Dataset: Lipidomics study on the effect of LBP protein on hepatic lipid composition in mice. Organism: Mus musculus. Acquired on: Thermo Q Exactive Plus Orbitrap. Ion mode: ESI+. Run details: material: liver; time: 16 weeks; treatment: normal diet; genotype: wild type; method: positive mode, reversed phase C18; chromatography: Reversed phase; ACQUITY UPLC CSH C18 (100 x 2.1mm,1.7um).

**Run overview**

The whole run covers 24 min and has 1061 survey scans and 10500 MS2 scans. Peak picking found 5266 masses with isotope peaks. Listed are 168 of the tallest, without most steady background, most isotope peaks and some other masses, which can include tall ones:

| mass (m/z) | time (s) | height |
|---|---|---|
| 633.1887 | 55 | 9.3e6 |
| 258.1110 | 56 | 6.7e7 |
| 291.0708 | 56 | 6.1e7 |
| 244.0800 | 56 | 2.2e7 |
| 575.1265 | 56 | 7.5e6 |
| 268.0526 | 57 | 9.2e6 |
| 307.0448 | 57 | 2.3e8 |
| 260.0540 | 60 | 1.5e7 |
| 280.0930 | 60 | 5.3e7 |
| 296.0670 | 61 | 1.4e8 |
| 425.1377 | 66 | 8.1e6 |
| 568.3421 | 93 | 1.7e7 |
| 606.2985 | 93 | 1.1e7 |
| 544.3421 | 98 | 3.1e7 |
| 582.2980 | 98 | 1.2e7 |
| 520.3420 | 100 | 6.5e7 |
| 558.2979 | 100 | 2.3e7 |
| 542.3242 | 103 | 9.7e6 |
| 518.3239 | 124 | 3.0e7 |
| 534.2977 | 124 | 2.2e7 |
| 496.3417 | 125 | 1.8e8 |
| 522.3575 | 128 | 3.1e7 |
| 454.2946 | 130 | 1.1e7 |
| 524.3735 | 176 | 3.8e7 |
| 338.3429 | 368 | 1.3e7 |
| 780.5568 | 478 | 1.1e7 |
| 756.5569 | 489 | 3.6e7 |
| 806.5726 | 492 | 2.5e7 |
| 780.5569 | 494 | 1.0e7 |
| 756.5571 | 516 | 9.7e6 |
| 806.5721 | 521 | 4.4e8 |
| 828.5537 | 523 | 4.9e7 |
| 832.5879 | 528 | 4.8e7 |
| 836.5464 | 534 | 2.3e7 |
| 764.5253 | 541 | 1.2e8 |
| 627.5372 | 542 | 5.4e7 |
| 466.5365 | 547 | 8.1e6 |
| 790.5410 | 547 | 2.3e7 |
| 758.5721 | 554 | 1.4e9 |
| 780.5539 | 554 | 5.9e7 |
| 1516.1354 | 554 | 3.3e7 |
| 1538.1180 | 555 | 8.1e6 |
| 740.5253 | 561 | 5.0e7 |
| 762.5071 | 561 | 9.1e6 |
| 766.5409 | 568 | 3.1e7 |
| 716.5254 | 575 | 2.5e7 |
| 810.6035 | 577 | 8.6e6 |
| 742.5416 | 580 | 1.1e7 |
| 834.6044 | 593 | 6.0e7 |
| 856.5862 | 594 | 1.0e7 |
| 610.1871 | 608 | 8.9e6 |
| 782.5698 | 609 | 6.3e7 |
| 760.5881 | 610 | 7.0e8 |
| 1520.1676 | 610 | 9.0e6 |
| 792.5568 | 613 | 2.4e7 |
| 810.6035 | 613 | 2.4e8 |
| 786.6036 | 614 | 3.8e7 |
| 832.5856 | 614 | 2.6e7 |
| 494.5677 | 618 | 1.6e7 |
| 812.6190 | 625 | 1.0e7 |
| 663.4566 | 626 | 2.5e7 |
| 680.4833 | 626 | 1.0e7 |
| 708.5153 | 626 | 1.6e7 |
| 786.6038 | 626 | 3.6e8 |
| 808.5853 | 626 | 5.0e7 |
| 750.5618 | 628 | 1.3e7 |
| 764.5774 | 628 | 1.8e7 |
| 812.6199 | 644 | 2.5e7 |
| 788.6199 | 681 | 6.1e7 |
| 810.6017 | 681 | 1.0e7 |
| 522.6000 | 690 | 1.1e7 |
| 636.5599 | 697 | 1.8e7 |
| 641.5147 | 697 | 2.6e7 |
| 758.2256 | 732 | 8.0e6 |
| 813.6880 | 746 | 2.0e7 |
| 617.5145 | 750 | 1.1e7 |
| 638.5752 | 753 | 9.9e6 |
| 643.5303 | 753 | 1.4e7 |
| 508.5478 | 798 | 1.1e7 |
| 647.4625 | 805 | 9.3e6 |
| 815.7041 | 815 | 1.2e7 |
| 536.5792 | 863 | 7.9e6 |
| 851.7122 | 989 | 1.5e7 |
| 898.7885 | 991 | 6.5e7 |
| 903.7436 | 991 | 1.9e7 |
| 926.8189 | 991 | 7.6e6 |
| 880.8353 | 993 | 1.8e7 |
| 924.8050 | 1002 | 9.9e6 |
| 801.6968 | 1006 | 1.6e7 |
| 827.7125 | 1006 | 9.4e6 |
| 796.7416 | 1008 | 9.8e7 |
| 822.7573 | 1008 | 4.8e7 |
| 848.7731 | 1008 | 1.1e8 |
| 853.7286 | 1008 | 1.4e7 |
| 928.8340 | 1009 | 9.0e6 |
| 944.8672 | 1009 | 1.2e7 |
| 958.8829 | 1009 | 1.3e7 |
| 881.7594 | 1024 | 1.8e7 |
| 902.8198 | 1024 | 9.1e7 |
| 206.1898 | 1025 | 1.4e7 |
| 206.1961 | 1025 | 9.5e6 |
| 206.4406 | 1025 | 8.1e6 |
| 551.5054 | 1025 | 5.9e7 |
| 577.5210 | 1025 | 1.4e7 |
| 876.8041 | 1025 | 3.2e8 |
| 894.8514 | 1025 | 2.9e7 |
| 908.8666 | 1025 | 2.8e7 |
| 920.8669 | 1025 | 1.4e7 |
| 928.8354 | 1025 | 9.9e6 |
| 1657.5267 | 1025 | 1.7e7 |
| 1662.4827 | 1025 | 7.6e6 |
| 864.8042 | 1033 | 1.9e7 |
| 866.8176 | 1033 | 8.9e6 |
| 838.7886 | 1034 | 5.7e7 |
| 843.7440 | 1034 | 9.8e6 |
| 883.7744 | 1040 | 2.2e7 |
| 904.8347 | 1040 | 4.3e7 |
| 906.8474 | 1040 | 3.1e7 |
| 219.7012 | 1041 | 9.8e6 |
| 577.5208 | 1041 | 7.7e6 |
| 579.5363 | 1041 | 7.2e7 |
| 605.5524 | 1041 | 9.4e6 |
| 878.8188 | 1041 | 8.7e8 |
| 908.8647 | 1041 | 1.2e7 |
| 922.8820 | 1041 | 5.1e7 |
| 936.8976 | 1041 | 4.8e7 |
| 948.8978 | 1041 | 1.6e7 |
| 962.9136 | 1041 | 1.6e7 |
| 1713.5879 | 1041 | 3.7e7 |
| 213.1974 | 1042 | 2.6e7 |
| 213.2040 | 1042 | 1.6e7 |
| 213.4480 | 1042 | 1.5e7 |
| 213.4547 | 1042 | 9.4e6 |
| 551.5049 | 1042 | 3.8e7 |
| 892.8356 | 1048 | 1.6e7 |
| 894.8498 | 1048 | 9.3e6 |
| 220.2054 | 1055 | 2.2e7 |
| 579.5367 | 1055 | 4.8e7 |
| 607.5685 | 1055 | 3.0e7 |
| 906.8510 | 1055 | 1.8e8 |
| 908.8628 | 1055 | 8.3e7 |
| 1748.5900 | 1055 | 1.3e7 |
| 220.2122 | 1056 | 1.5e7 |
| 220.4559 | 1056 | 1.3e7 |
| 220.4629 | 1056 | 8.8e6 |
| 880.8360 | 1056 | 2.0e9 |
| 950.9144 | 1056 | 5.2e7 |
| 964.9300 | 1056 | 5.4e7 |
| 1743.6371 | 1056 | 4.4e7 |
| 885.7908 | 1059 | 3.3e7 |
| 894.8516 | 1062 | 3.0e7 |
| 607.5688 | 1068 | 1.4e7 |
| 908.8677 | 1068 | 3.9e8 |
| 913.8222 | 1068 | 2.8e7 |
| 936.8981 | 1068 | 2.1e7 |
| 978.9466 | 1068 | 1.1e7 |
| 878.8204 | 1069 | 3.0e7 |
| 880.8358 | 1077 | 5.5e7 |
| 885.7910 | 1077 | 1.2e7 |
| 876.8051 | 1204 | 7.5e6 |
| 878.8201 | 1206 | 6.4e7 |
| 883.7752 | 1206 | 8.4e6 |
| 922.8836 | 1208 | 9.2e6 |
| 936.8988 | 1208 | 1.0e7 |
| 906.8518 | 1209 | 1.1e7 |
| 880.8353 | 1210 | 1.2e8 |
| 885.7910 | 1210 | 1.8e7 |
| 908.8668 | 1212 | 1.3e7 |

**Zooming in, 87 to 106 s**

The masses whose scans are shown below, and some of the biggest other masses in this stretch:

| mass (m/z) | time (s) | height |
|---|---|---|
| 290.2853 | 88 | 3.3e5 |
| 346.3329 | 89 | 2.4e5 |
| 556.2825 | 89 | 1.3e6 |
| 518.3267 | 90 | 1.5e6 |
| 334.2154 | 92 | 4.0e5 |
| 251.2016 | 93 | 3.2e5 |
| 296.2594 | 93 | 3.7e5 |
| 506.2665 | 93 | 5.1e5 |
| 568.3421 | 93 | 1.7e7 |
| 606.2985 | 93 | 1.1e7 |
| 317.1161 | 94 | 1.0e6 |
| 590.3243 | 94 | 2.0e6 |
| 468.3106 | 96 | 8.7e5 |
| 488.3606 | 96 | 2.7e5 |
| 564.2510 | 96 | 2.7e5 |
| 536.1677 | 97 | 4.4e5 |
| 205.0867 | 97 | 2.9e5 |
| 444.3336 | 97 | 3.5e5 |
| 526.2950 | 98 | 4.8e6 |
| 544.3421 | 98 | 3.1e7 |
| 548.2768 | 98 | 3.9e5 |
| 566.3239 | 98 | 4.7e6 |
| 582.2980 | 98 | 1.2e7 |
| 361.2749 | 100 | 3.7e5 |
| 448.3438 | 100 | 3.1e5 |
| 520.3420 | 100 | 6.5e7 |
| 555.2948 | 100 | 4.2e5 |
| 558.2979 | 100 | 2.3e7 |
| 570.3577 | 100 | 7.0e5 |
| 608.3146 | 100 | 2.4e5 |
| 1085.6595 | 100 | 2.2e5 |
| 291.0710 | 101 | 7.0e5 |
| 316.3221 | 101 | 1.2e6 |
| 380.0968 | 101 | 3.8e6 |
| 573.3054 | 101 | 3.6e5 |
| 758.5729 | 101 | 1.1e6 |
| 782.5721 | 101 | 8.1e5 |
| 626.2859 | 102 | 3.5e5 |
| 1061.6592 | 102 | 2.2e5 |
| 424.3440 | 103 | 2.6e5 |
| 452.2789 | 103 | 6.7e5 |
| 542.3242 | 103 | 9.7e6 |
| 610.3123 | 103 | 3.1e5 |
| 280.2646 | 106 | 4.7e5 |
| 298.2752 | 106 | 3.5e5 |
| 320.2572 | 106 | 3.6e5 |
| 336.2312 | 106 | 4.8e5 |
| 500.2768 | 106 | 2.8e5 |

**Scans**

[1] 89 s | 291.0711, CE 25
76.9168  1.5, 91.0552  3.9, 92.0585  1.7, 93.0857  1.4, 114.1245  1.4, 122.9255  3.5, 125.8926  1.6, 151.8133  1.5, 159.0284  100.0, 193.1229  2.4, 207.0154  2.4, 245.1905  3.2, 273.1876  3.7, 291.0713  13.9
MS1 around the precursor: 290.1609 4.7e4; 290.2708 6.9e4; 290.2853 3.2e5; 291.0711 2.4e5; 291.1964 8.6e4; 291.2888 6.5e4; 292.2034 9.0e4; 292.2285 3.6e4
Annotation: [M+Na]+ of C10H12N4O5, probably Inosine, O=c1nc[nH]c2c1ncn2C1OC(CO)C(O)C1O. Estimated probability 0.89. Class: Purine nucleosides.
Candidates for C10H12N4O5 [M+Na]+, with the chance of each: Inosine, O=c1nc[nH]c2c1ncn2C1OC(CO)C(O)C1O: 0.89; none of these: 0.11
Peaks: 291.0713 precursor; 159.0284 C5H4N4NaO+

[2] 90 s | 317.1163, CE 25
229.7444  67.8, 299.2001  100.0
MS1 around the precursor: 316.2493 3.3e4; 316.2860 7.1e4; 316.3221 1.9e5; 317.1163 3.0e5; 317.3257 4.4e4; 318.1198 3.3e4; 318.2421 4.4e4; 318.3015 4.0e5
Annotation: Ion formula C16H22KO4+; adduct and structure open. This ion alone may not settle the call.

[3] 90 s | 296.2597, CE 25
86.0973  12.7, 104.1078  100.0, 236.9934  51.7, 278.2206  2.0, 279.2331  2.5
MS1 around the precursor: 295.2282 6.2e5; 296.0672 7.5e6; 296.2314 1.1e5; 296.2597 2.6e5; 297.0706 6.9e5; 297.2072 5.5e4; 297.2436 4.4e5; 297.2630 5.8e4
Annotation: Ion formula C18H34NO2+; adduct and structure open. Estimated probability 0.97.

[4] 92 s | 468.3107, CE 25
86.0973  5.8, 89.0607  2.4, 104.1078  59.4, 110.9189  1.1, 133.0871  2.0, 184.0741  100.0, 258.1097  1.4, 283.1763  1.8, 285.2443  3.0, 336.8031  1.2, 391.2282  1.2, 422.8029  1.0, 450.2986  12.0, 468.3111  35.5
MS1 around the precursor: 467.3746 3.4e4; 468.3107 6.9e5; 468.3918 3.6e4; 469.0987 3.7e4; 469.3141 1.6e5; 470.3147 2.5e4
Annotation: Fragments are those of a lysophosphatidylcholine. Mass fits LPC 14:0, C22H46NO7P, as [M+H]+.
Peaks: 468.3111 precursor; 184.0741 C5H15NO4P+; 104.1078 C5H14NO+; 86.0973 C5H12N+

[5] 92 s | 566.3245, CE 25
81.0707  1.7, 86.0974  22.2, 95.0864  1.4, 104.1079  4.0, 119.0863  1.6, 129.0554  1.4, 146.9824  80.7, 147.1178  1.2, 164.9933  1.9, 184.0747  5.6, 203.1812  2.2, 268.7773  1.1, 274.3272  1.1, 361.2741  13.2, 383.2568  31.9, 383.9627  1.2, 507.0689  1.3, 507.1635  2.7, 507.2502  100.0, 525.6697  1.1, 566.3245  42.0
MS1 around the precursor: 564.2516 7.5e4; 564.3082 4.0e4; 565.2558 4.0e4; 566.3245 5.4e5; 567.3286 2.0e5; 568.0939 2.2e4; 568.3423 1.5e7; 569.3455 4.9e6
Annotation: Ion formula C28H50NNaO7P+; adduct and structure open.

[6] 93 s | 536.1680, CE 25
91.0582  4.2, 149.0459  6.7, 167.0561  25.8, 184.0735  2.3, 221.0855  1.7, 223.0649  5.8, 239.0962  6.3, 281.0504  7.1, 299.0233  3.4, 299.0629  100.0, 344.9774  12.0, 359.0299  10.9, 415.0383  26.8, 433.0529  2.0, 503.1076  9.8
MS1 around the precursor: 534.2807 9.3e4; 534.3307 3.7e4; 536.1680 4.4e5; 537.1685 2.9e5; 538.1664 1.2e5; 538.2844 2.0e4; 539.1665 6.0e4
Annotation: Likely siloxane background ion. Estimated probability 0.95.

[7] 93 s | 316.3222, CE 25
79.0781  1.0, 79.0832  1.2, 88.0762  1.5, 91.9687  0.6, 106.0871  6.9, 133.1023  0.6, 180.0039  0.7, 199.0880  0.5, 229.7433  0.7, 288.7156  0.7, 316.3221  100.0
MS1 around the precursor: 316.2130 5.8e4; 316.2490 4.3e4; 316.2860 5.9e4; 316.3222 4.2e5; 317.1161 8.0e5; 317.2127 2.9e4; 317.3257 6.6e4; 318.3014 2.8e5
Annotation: Best ion formula, uncertain: C19H42NO2+. Estimated probability 0.76.

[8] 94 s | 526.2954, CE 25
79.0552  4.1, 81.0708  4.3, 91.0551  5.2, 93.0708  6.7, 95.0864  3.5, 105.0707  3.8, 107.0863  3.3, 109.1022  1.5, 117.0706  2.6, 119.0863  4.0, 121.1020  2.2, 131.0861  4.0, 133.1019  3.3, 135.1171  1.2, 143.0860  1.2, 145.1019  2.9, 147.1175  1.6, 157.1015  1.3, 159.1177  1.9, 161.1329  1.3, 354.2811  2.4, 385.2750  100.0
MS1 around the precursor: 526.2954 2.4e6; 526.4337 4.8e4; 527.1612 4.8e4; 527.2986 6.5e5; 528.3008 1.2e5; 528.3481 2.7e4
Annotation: Level 3: LPE 22:6 | C27H44NO7P | [M+H]+.
Peaks: 119.0863 C9H11+; 93.0708 C7H9+; 91.0551 C7H7+; 81.0708 C6H9+; 79.0552 C6H7+

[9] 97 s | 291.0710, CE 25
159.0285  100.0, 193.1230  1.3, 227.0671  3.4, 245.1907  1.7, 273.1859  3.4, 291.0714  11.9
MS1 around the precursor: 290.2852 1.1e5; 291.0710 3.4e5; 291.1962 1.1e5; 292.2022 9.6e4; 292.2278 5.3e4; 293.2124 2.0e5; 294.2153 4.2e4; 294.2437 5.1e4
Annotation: [M+Na]+ of C10H12N4O5, probably Inosine, O=c1nc[nH]c2c1ncn2C1OC(CO)C(O)C1O. Estimated probability 0.90. Class: Purine nucleosides.
Candidates for C10H12N4O5 [M+Na]+, with the chance of each: Inosine, O=c1nc[nH]c2c1ncn2C1OC(CO)C(O)C1O: 0.90; none of these: 0.10
Peaks: 291.0714 precursor; 159.0285 C5H4N4NaO+

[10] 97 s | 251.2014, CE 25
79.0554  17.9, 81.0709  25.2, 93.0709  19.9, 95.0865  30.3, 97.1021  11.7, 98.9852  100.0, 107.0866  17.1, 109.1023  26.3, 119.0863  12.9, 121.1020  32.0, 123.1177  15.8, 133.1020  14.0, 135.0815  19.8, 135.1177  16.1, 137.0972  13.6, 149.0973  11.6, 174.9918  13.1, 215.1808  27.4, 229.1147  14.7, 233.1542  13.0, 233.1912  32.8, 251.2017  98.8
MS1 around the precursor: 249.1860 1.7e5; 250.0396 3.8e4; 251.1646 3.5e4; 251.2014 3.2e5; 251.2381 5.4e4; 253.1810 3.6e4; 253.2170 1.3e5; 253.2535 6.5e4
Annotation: Ion formula C16H27O2+; adduct and structure open. Estimated probability 1.00.
Peaks: 251.2017 precursor; 233.1912 C16H25O+ (H2O lost); 215.1808 C16H23+ (2 H2O lost); 149.0973 C10H13O+; 137.0972 C9H13O+; 135.1177 C10H15+; 135.0815 C9H11O+; 133.1020 C10H13+; 123.1177 C9H15+; 121.1020 C9H13+; 119.0863 C9H11+; 109.1023 C8H13+; 107.0866 C8H11+; 97.1021 C7H13+; 95.0865 C7H11+; 93.0709 C7H9+; 81.0709 C6H9+; 79.0554 C6H7+

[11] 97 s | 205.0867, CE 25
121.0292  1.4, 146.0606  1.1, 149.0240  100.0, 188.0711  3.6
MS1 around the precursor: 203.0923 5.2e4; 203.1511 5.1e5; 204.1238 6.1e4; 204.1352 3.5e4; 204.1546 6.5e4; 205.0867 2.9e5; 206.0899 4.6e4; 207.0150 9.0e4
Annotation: Ion formula C12H13O3+; adduct and structure open. Estimated probability 1.00.
Candidates for C12H14O4 [M+H-H2O]+, with the chance of each: Diethyl phthalate, CCOC(=O)c1ccccc1C(=O)OCC: 0.27; Monobutyl phthalate, CCCCOC(=O)c1ccccc1C(=O)O: 0.05; none of these: 0.68
Peaks: 149.0240 C8H5O3+ (C4H8 lost)

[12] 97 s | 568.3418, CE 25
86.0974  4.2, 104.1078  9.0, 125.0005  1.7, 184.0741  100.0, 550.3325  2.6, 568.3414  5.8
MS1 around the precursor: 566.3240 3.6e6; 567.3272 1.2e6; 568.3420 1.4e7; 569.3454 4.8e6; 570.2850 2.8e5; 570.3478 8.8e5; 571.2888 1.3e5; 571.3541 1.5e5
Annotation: LPC 22:6, C30H50NO7P, [M+H]+; lysophosphatidylcholine by its class-specific fragments. Double-bond position and branching are not determined.
Peaks: 568.3414 precursor; 184.0741 C5H15NO4P+; 104.1078 C5H14NO+; 86.0974 C5H12N+

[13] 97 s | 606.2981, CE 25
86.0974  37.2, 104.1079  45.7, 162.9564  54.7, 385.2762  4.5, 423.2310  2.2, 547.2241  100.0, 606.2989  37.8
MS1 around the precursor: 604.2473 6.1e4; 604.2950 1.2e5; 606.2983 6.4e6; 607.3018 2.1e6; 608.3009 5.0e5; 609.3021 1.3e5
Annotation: Appears at about the same time as scan 12, and together they fit one molecule, C30H50NO7P, as [M+H]+ there and [M+K]+ here. That would make the ion C30H50KNO7P+.
Peaks: 606.2989 precursor; 162.9564 C2H5KO4P+; 104.1079 C5H14NO+; 86.0974 C5H12N+

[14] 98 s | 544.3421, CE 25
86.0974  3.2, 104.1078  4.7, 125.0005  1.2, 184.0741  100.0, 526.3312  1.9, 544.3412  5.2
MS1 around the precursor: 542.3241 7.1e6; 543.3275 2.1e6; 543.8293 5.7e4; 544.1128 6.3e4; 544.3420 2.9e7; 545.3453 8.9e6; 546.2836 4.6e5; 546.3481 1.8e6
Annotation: Elutes with scan 5, and the two masses fit one molecule, C28H50NO7P, as [M+Na]+ there and [M+H]+ here. Fragments are those of a lysophosphatidylcholine. Mass fits LPC 20:4, C28H50NO7P, as [M+H]+. Double-bond position and branching are not determined.
Peaks: 544.3412 precursor; 184.0741 C5H15NO4P+; 104.1078 C5H14NO+

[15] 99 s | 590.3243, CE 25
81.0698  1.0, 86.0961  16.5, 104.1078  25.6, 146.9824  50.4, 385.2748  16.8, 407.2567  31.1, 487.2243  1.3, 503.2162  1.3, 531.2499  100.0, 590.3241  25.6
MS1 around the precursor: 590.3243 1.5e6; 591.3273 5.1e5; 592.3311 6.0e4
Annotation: Appears at about the same time as scan 12, and together they fit one molecule, C30H50NO7P, as [M+H]+ there and [M+Na]+ here. That would make the ion C30H50NNaO7P+.
Peaks: 590.3241 precursor; 407.2567 C18H41NaO6P+; 146.9824 C2H5NaO4P+; 104.1078 C5H14NO+; 86.0961 C5H12N+

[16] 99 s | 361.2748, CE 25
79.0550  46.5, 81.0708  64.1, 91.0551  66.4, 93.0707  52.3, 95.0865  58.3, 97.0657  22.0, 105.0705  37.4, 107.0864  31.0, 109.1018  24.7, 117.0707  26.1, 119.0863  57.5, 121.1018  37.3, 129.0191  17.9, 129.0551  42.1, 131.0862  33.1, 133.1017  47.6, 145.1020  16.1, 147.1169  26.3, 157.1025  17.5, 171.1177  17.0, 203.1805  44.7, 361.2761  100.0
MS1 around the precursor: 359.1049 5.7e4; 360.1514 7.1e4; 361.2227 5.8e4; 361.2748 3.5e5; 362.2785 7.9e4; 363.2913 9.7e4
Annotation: Appears at about the same time as scan 5, whose fragments include this mass, so it may be a piece broken off in the ion source. Without that clue: Ion formula C23H37O3+; adduct and structure open. Estimated probability 1.00.
Peaks: 361.2761 precursor; 203.1805 C15H23+; 171.1177 C13H15+; 157.1025 C12H13+; 145.1020 C11H13+; 133.1017 C10H13+; 131.0862 C10H11+; 129.0551 C6H9O3+; 121.1018 C9H13+; 119.0863 C9H11+; 117.0707 C9H9+; 109.1018 C8H13+; 107.0864 C8H11+; 105.0705 C8H9+; 97.0657 C6H9O+; 95.0865 C7H11+; 93.0707 C7H9+; 91.0551 C7H7+; 81.0708 C6H9+; 79.0550 C6H7+

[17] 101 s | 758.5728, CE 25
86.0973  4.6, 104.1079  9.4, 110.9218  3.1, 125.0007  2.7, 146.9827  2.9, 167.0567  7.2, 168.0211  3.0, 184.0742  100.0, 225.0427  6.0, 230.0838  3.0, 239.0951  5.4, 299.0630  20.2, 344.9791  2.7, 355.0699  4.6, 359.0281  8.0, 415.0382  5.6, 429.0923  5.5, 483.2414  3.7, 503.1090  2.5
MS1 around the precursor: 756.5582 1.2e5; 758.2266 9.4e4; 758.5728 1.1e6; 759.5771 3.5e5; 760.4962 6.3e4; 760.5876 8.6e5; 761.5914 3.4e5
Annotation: C42H81NO8P+; most likely C42H80NO8P as [M+H]+. No structure assigned. Estimated probability 0.89. Class: Glycerophospholipids.
Peaks: 184.0742 C5H15NO4P+; 104.1079 C5H14NO+; 86.0973 C5H12N+

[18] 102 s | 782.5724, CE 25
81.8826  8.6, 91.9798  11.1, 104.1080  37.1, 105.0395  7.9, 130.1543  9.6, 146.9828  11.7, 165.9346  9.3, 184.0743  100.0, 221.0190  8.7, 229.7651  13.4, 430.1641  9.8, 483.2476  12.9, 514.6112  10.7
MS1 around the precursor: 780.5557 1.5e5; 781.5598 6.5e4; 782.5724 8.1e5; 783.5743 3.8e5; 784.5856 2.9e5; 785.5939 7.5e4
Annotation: Probably PC 36:4, C44H80NO8P, as [M+H]+. Estimated probability 0.85.
Peaks: 184.0743 C5H15NO4P+; 104.1080 C5H14NO+

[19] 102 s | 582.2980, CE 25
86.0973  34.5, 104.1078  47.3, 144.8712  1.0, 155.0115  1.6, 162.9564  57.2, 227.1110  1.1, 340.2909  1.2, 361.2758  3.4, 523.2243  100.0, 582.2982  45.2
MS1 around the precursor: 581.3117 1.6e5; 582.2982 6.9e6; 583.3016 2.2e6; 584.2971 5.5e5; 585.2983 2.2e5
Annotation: Appears at about the same time as scan 14, and together they fit one molecule, C28H50NO7P, as [M+H]+ there and [M+K]+ here. The ion is then C28H50KNO7P+.
Peaks: 582.2982 precursor; 162.9564 C2H5KO4P+; 104.1078 C5H14NO+; 86.0973 C5H12N+

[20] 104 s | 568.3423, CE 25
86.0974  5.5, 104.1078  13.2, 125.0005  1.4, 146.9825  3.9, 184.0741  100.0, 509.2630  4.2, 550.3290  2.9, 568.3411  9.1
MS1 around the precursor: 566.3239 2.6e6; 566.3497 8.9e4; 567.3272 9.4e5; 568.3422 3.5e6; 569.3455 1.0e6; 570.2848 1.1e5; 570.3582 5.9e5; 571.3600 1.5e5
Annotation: Probably LPC 22:6, C30H50NO7P, as [M+H]+. Estimated probability 0.84.
Peaks: 568.3411 precursor; 184.0741 C5H15NO4P+; 104.1078 C5H14NO+; 86.0974 C5H12N+

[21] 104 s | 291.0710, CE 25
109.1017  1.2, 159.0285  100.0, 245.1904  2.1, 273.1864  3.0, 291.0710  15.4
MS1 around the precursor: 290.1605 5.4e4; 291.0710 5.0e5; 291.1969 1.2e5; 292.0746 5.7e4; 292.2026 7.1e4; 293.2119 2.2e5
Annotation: [M+Na]+ of C10H12N4O5, probably Inosine, O=c1nc[nH]c2c1ncn2C1OC(CO)C(O)C1O. Estimated probability 0.90. Class: Purine nucleosides.
Candidates for C10H12N4O5 [M+Na]+, with the chance of each: Inosine, O=c1nc[nH]c2c1ncn2C1OC(CO)C(O)C1O: 0.90; none of these: 0.10
Peaks: 291.0710 precursor; 159.0285 C5H4N4NaO+

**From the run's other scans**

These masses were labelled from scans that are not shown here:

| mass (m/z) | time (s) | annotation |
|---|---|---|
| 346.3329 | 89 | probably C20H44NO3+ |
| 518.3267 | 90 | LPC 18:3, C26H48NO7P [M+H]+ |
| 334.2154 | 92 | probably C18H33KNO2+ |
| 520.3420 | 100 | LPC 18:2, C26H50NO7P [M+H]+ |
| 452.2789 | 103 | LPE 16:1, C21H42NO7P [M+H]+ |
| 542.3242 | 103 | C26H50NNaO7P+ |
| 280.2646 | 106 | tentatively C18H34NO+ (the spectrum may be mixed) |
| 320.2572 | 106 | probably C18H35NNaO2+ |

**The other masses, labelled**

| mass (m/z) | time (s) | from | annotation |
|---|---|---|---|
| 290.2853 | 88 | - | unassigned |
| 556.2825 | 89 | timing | probably [M+K]+ of the molecule that gives 518.3267 (LPC 18:3) |
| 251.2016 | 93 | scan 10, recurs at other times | C16H27O2+ (perhaps background, or a peak's tail) |
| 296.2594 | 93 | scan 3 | C18H34NO2+ |
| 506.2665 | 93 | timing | probably [M+K]+ of the molecule that gives 468.3106 (LPC 14:0) |
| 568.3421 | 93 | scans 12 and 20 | LPC 22:6, C30H50NO7P [M+H]+ |
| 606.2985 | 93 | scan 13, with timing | probably [M+K]+ of the molecule that gives 568.3421 (LPC 22:6) |
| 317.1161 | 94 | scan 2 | probably C16H22KO4+ |
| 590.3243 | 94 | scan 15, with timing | probably [M+Na]+ of the molecule that gives 568.3421 (LPC 22:6) |
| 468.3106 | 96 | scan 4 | LPC 14:0, C22H46NO7P [M+H]+ |
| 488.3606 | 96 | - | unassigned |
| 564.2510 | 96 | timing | probably [M+K]+ of the molecule that gives 526.2950 (LPE 22:6) |
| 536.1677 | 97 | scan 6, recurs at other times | probably a siloxane background ion (perhaps background, or a peak's tail) |
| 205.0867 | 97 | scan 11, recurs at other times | C12H13O3+ (perhaps background, or a peak's tail) |
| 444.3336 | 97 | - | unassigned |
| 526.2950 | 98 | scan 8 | LPE 22:6, C27H44NO7P [M+H]+ |
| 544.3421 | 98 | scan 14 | LPC 20:4, C28H50NO7P [M+H]+ |
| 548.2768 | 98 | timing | probably [M+Na]+ of the molecule that gives 526.2950 (LPE 22:6) |
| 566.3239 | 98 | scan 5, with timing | probably [M+Na]+ of the molecule that gives 544.3421 (LPC 20:4) |
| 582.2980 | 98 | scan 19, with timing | probably [M+K]+ of the molecule that gives 544.3421 (LPC 20:4) |
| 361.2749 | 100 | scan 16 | C23H37O3+ |
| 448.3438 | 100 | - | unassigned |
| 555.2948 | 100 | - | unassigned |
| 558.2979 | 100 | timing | probably [M+K]+ of the molecule that gives 520.3420 (LPC 18:2) |
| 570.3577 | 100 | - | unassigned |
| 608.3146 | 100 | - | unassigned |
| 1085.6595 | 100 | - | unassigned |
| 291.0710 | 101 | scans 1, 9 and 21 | likely Inosine, C10H12N4O5 [M+Na]+ |
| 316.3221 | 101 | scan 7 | tentatively C19H42NO2+ |
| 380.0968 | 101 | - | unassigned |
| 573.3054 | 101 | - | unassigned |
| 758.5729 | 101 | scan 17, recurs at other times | probably C42H80NO8P [M+H]+ (perhaps background, or a peak's tail) |
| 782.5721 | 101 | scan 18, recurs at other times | likely PC 36:4, C44H80NO8P [M+H]+ (perhaps background, or a peak's tail) |
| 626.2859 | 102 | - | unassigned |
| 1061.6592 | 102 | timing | probably [2M+Na]+ of the molecule that gives 520.3420 (LPC 18:2) |
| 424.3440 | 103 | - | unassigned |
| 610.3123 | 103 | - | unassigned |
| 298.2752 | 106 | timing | probably [M+H]+ of the molecule that gives 320.2572 (C18H35NO2) |
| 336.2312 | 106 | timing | probably [M+K]+ of the molecule that gives 320.2572 (C18H35NO2) |
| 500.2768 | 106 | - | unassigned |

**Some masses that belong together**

- At 90 s, 2 masses probably come from one molecule, LPC 18:3 (C26H48NO7P): 518.3267 [M+H]+ and 556.2825 [M+K]+.
- At 93 s, 3 masses probably come from one molecule, LPC 22:6 (C30H50NO7P): 568.3421 [M+H]+, 590.3243 [M+Na]+ and 606.2985 [M+K]+.
- At 96 s, 2 masses probably come from one molecule, LPC 14:0 (C22H46NO7P): 468.3106 [M+H]+ and 506.2665 [M+K]+.
- At 98 s, 3 masses probably come from one molecule, LPC 20:4 (C28H50NO7P): 544.3421 [M+H]+, 566.3239 [M+Na]+ and 582.2980 [M+K]+.
- At 98 s, 3 masses probably come from one molecule, LPE 22:6 (C27H44NO7P): 526.2950 [M+H]+, 548.2768 [M+Na]+ and 564.2510 [M+K]+.
- At 100 s, 3 masses probably come from one molecule, LPC 18:2 (C26H50NO7P): 520.3420 [M+H]+, 558.2979 [M+K]+ and 1061.6592 [2M+Na]+.
- At 106 s, 3 masses probably come from one molecule, C18H35NO2: 320.2572 [M+Na]+, 298.2752 [M+H]+ and 336.2312 [M+K]+.